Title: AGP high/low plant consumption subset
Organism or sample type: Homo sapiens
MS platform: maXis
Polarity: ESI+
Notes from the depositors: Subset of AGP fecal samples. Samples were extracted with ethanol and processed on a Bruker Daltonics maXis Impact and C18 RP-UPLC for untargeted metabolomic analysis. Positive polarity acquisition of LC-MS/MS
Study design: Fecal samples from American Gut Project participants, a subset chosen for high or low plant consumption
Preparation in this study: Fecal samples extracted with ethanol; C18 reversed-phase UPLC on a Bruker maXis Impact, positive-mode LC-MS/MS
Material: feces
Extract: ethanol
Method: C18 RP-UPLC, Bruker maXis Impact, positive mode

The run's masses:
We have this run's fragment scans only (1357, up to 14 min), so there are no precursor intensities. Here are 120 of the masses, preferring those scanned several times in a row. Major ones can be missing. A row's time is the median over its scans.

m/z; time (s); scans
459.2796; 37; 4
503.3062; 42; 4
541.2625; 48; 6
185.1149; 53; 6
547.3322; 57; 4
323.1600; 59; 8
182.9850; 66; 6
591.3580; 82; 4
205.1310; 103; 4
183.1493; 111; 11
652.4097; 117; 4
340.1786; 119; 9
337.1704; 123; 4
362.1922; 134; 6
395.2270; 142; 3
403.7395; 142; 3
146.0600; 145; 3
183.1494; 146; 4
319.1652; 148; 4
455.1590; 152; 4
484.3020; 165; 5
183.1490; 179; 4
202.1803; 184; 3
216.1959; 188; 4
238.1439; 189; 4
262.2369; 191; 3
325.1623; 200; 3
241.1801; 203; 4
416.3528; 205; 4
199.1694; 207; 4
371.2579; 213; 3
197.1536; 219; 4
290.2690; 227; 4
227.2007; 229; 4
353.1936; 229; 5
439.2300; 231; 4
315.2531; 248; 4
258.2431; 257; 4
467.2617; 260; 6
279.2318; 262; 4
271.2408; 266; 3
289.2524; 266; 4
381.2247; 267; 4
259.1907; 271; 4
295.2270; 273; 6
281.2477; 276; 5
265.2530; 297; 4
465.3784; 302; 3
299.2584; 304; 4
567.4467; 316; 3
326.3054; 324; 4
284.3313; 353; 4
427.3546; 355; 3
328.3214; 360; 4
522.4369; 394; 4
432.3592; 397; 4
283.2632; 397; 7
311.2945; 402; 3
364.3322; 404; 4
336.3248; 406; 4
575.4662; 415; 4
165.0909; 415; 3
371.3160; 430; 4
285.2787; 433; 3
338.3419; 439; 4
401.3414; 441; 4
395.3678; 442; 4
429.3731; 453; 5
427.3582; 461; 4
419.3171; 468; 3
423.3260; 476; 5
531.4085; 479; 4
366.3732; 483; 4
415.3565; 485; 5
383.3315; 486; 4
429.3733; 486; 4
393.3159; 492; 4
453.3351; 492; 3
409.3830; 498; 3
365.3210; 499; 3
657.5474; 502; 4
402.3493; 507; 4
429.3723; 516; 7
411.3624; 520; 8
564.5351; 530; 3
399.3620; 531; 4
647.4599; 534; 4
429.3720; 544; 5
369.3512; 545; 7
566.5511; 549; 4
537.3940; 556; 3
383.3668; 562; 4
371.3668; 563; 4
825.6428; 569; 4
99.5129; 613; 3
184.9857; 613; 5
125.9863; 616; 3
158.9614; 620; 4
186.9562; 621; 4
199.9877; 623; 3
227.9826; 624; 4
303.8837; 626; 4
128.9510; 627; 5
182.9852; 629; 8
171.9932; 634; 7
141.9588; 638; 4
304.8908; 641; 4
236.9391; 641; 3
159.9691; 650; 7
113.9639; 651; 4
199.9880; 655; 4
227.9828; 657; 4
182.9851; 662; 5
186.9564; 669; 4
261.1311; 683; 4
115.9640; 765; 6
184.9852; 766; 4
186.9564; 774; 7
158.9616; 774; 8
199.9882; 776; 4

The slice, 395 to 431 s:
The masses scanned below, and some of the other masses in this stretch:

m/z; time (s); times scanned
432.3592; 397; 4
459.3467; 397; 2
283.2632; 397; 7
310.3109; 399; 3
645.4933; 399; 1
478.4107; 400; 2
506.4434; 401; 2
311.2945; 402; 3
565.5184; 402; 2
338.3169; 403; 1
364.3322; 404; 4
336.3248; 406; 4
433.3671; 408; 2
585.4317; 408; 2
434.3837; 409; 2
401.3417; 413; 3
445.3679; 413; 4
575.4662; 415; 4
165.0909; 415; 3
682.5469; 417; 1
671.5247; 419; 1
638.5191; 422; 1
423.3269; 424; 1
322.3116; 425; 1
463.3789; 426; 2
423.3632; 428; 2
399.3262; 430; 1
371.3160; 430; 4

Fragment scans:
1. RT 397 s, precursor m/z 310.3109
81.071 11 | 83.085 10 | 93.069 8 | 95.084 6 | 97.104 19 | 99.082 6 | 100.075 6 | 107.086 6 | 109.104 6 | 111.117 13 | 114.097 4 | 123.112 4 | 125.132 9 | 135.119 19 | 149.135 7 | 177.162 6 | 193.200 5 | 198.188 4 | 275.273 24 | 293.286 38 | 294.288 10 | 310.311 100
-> The ion is C20H40NO+.

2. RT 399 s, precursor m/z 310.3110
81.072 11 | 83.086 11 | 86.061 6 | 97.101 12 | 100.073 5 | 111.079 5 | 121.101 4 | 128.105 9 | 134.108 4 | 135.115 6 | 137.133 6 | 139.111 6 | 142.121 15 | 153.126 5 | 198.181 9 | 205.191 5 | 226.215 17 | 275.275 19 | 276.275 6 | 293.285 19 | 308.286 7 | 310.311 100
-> A weak lead: FA 20:1 amide, C20H39NO, [M+H]+.

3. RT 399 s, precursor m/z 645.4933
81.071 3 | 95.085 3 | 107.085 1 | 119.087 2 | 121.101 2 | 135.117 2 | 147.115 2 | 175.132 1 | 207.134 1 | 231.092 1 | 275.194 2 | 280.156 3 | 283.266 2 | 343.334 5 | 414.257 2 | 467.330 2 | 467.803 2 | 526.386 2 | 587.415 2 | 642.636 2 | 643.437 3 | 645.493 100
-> Fragments with one fitting formula: 135.117 C10H15+, 121.101 C9H13+, 95.085 C7H11+.

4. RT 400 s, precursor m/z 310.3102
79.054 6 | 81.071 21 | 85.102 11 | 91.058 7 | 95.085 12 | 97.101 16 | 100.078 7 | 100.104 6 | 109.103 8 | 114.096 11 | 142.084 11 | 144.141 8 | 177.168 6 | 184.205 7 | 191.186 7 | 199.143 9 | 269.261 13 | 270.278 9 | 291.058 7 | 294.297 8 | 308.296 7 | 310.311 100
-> The ion is C20H40NO+.

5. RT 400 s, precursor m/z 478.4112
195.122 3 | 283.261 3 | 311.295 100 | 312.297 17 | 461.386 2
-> The ion is C26H56NO6+. Some main peaks are unassigned, so the spectrum may be mixed.

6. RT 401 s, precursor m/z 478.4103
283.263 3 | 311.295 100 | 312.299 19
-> The ion is C26H56NO6+. Some main peaks are unassigned, so the spectrum may be mixed.

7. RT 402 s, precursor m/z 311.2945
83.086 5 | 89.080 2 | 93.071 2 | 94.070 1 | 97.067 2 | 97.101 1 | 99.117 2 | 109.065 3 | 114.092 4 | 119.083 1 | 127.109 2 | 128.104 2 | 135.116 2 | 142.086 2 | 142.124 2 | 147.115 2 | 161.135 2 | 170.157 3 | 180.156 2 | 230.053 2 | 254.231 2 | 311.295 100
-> The ion is C20H39O2+.

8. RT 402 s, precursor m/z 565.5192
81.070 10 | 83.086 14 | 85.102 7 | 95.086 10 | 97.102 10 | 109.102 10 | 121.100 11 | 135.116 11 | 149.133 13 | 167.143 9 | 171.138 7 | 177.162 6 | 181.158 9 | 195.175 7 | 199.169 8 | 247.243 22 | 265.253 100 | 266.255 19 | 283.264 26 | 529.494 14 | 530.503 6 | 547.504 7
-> The ion is C36H69O4+. (p = 1.00). Likely class: Fatty Acyls.
Peak formulas, by exact mass:
81.070 C6H9+
83.086 C6H11+
85.102 C6H13+
95.086 C7H11+
97.102 C7H13+
109.102 C8H13+
149.133 C11H17+
167.143 C11H19O+
171.138 C10H19O2+
181.158 C12H21O+
195.175 C13H23O+
199.169 C12H23O2+
247.243 C18H31+
265.253 C18H33O+
283.264 C18H35O2+

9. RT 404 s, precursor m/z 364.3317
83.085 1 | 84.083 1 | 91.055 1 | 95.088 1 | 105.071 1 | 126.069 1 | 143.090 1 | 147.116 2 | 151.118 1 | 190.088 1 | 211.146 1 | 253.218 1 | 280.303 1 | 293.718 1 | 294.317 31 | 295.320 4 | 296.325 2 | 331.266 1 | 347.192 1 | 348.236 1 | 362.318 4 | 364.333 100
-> Formula candidates: C22H42N3O+, score 0.11.

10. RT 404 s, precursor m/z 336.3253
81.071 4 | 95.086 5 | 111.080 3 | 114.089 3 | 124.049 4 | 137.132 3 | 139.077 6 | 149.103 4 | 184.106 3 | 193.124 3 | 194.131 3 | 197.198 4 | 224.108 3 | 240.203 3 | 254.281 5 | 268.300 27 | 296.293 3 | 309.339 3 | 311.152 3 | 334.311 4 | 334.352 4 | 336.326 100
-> Ion formula probably C22H42NO+.

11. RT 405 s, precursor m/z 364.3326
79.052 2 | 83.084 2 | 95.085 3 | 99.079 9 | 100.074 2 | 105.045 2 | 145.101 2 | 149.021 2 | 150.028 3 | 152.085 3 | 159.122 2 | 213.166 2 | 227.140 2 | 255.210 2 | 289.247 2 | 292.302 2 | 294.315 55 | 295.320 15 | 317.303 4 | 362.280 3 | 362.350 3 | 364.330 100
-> Formula candidates: C22H42N3O+, score 0.11.

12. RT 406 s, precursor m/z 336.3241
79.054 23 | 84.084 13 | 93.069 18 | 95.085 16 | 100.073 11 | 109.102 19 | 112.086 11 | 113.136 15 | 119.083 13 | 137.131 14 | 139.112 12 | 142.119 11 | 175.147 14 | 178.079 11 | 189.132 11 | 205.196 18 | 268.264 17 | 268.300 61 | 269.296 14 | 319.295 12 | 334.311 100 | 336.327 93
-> Ion formula probably C22H42NO+. This scan alone may not settle the call.

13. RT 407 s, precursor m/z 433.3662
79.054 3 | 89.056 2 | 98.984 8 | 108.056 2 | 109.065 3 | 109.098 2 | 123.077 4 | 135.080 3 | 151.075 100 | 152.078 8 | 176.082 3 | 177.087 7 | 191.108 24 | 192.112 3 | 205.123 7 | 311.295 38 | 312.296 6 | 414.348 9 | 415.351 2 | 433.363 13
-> Formula candidates: C28H49O3+, score 0.59. Top candidate: [M+H]+ of C28H48O3. Assuming C28H49O3+: fragment formulas: 311.295 C20H39O2+, 205.123 C13H17O2+, 151.075 C9H11O2+.

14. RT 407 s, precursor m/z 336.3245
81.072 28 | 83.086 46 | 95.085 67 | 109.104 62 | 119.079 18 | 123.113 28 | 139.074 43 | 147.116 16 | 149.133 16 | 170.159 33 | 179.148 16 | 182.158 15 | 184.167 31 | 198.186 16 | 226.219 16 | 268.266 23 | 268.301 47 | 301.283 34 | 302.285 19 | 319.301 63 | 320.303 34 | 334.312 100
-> Ion formula probably C22H42NO+. This scan alone may not settle the call.

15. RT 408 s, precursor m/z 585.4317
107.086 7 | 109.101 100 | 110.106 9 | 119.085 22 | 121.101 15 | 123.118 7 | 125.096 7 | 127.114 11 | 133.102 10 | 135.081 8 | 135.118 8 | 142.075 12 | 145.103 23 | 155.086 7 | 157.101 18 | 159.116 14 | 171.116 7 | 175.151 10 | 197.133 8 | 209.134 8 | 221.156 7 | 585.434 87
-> [M+H]+ of C40H56O3; a weak lead is Antheraxanthin, CC(C=CC=C(C)C=CC1=C(C)CC(O)CC1(C)C)=CC=CC=C(C)C=CC=C(C)C=CC12OC1(C)CC(O)CC2(C)C or something close to it. (p = 0.63). Likely class: Prenol lipids.
Peak formulas, by exact mass:
107.086 C8H11+
109.101 C8H13+
119.085 C9H11+
121.101 C9H13+
125.096 C8H13O+
133.102 C10H13+
135.081 C9H11O+
155.086 C12H11+
157.101 C12H13+
159.116 C12H15+
171.116 C13H15+
197.133 C15H17+
585.434 precursor

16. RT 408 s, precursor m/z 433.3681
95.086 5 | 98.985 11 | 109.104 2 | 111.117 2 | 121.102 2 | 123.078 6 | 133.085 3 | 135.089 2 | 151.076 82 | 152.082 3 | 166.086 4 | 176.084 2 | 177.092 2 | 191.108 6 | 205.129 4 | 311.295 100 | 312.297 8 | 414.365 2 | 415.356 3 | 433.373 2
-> Ion formula probably C28H49O3+. (p = 0.54).
Peak formulas, by exact mass:
95.086 C7H11+
151.076 C9H11O2+
191.108 C12H15O2+
311.295 C20H39O2+
Candidates for C28H48O3 [M+H]+, with the chance of each:
13'-Hydroxy-gamma-tocopherol, Cc1c(O)cc2c(c1C)OC(C)(CCCC(C)CCCC(C)CCCC(C)CO)CC2 0.12
CC1=C(C)C2(O)OC(C)(CCCC(C)CCCC(C)CCCC(C)C)CCC2=CC1=O 0.06
beta-Tocopheryl quinone, CC1=CC(=O)C(C)=C(CCC(C)(O)CCCC(C)CCCC(C)CCCC(C)C)C1=O 0.06
Cc1cc(O)c(C)c2c1OC(C)(CCCC(C)CCCC(C)CCCC(C)CO)CC2 (in silico) 0.05
not listed 0.71

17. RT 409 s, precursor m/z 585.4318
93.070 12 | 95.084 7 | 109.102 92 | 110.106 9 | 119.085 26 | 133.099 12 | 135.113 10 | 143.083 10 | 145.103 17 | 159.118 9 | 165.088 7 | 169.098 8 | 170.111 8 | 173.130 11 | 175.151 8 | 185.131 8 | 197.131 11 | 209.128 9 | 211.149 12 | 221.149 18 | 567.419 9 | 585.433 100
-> Fragments with one fitting formula: 135.113 C5H15N2O2+, 119.085 C9H11+, 109.102 C8H13+, 93.070 C7H9+.

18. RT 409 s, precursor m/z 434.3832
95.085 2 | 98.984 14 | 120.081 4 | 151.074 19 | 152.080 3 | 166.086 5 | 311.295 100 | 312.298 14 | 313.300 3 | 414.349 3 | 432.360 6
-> The ion is C24H52NO5+. Some main peaks are unassigned, so the spectrum may be mixed.

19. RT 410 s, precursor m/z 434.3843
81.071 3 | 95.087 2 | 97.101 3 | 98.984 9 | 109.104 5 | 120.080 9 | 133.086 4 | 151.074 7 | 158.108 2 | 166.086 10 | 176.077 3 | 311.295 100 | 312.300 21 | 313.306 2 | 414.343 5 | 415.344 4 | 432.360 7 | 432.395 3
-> The ion is C24H52NO5+. This scan alone may not settle the call. Some main peaks are unassigned, so the spectrum may be mixed.

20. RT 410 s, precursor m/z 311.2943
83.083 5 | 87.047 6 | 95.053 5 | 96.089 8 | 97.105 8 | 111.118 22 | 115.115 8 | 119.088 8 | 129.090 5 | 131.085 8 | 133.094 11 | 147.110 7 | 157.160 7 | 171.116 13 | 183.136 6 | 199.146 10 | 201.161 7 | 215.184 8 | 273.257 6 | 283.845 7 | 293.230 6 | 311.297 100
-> Fragments with one fitting formula: 157.160 C10H21O+.

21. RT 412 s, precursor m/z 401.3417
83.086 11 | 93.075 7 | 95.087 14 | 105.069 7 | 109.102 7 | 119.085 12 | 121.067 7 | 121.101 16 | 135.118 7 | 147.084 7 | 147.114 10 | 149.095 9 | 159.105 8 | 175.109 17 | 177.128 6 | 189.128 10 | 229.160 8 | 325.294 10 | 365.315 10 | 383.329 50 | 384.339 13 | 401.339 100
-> Fragments with one fitting formula: 121.101 C9H13+, 109.102 C8H13+, 83.086 C6H11+.

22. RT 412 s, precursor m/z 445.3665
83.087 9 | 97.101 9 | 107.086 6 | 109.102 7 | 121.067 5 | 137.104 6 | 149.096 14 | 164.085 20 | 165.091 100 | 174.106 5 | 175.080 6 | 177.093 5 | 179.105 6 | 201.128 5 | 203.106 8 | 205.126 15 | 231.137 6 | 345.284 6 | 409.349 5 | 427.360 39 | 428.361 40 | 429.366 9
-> Ion C29H49O3+, likely [M+H]+ of C29H48O3; structure open. (p = 0.80). Likely class: Prenol lipids. This scan alone may not settle the call.
Peak formulas, by exact mass:
97.101 C7H13+
107.086 C8H11+
109.102 C8H13+
149.096 C10H13O+
165.091 C10H13O2+
201.128 C14H17O+
231.137 C15H19O2+
409.349 C29H45O+ (2 H2O lost)
Candidates for C29H48O3 [M+H]+, with the chance of each:
Cc1c(C)c2c(c(C)c1O)CC(=O)C(C)(CCCC(C)CCCC(C)CCCC(C)C)O2 0.04
Cc1c(C)c2c(c(C)c1O)CCC(C)(CCCC(C)CCCC(C)CCCC(C)C=O)O2 (in silico) 0.03
Cc1c(C)c2c(c(C)c1O)CCC(C)(CCCC(C)CCCC(C)CCCC1(C)CO1)O2 (in silico) 0.03
not listed 0.90

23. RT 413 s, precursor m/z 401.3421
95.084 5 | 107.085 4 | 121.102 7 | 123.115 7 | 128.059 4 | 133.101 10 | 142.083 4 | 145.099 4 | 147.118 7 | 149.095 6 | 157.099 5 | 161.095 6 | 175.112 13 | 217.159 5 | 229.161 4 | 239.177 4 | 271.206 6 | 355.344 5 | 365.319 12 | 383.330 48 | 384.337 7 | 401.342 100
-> The ion is C27H45O2+. (p = 1.00). Likely class: Steroids and steroid derivatives.
Peak formulas, by exact mass:
107.085 C8H11+
121.102 C9H13+
133.101 C10H13+
175.112 C12H15O+
217.159 C15H21O+
271.206 C19H27O+
383.330 C27H43O+ (H2O lost)
384.337 C27H44O+•
401.342 precursor
Candidates for C27H44O2 [M+H]+, with the chance of each:
alfacalcidol, C=C1C(=CC=C2CCCC3(C)C2CCC3C(C)CCCC(C)C)CC(O)CC1O 0.25
7-Oxocholesterol, CC(C)CCCC(C)C1CCC2C3C(=O)C=C4CC(O)CCC4(C)C3CCC12C 0.10
7-Dehydrocholesterol 5,6-oxide, CC(C)CCCC(C)C1CCC2C3=CC4OC45CC(O)CCC5(C)C3CCC21C 0.08
not listed 0.57

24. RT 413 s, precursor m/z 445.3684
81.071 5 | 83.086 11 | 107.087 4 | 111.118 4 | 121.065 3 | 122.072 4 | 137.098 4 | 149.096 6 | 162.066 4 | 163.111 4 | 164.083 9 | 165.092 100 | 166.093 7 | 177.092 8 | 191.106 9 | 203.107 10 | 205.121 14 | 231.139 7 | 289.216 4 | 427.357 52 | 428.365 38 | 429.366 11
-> Ion C29H49O3+, likely [M+H]+ of C29H48O3; structure open. (p = 0.84). Likely class: Prenol lipids.
Peak formulas, by exact mass:
83.086 C6H11+
149.096 C10H13O+
165.092 C10H13O2+
177.092 C11H13O2+
191.106 C12H15O2+
203.107 C13H15O2+
231.139 C15H19O2+
427.357 C29H47O2+ (H2O lost)
428.365 C29H48O2+•
Candidates for C29H48O3 [M+H]+, with the chance of each:
Cc1c(C)c2c(c(C)c1O)CC(=O)C(C)(CCCC(C)CCCC(C)CCCC(C)C)O2 0.04
Cc1c(C)c2c(c(C)c1O)CCC(C)(CCCC(C)CCCC(C)CCCC(C)C=O)O2 (in silico) 0.03
Cc1c(C)c2c(c(C)c1O)CCC(C)(CCCC(C)CCCC(C)CCCC1(C)CO1)O2 (in silico) 0.03
not listed 0.90

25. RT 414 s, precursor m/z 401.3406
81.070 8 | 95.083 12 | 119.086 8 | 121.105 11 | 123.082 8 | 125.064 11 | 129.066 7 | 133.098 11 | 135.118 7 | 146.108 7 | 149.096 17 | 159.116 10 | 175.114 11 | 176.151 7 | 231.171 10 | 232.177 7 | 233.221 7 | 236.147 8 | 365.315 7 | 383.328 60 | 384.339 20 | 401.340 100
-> The ion is C27H45O2+.

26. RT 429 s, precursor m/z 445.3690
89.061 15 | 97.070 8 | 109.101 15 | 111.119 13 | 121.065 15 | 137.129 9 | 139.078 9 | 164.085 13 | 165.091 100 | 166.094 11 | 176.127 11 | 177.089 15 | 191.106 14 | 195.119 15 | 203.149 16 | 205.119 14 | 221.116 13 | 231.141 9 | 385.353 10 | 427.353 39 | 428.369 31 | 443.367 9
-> Ion formula probably C29H49O3+. This scan alone may not settle the call.

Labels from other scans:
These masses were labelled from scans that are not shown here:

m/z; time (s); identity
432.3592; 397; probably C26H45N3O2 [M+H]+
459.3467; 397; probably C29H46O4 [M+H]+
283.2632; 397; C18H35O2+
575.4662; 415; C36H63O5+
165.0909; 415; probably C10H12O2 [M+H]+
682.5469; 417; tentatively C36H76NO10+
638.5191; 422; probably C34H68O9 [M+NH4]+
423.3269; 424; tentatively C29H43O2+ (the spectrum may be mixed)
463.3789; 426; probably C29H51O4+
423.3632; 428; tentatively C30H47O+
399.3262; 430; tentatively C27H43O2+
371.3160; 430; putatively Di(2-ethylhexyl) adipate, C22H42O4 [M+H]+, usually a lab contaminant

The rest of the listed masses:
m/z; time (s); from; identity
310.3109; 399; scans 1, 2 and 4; tentatively FA 20:1 amide, C20H39NO [M+H]+
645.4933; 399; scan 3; unassigned
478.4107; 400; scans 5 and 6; probably C26H56NO6+ (the spectrum may be mixed)
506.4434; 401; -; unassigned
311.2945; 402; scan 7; probably C20H39O2+
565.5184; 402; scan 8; C36H69O4+
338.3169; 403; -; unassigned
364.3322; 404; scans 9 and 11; unassigned
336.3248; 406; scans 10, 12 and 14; tentatively C22H42NO+
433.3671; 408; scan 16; tentatively C28H49O3+
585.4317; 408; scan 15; tentatively Antheraxanthin or an isomer, C40H56O3 [M+H]+
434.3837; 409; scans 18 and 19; probably C24H52NO5+ (the spectrum may be mixed)
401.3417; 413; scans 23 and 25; C27H45O2+
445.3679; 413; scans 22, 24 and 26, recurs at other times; probably C29H48O3 [M+H]+ (perhaps background, or a peak's tail)
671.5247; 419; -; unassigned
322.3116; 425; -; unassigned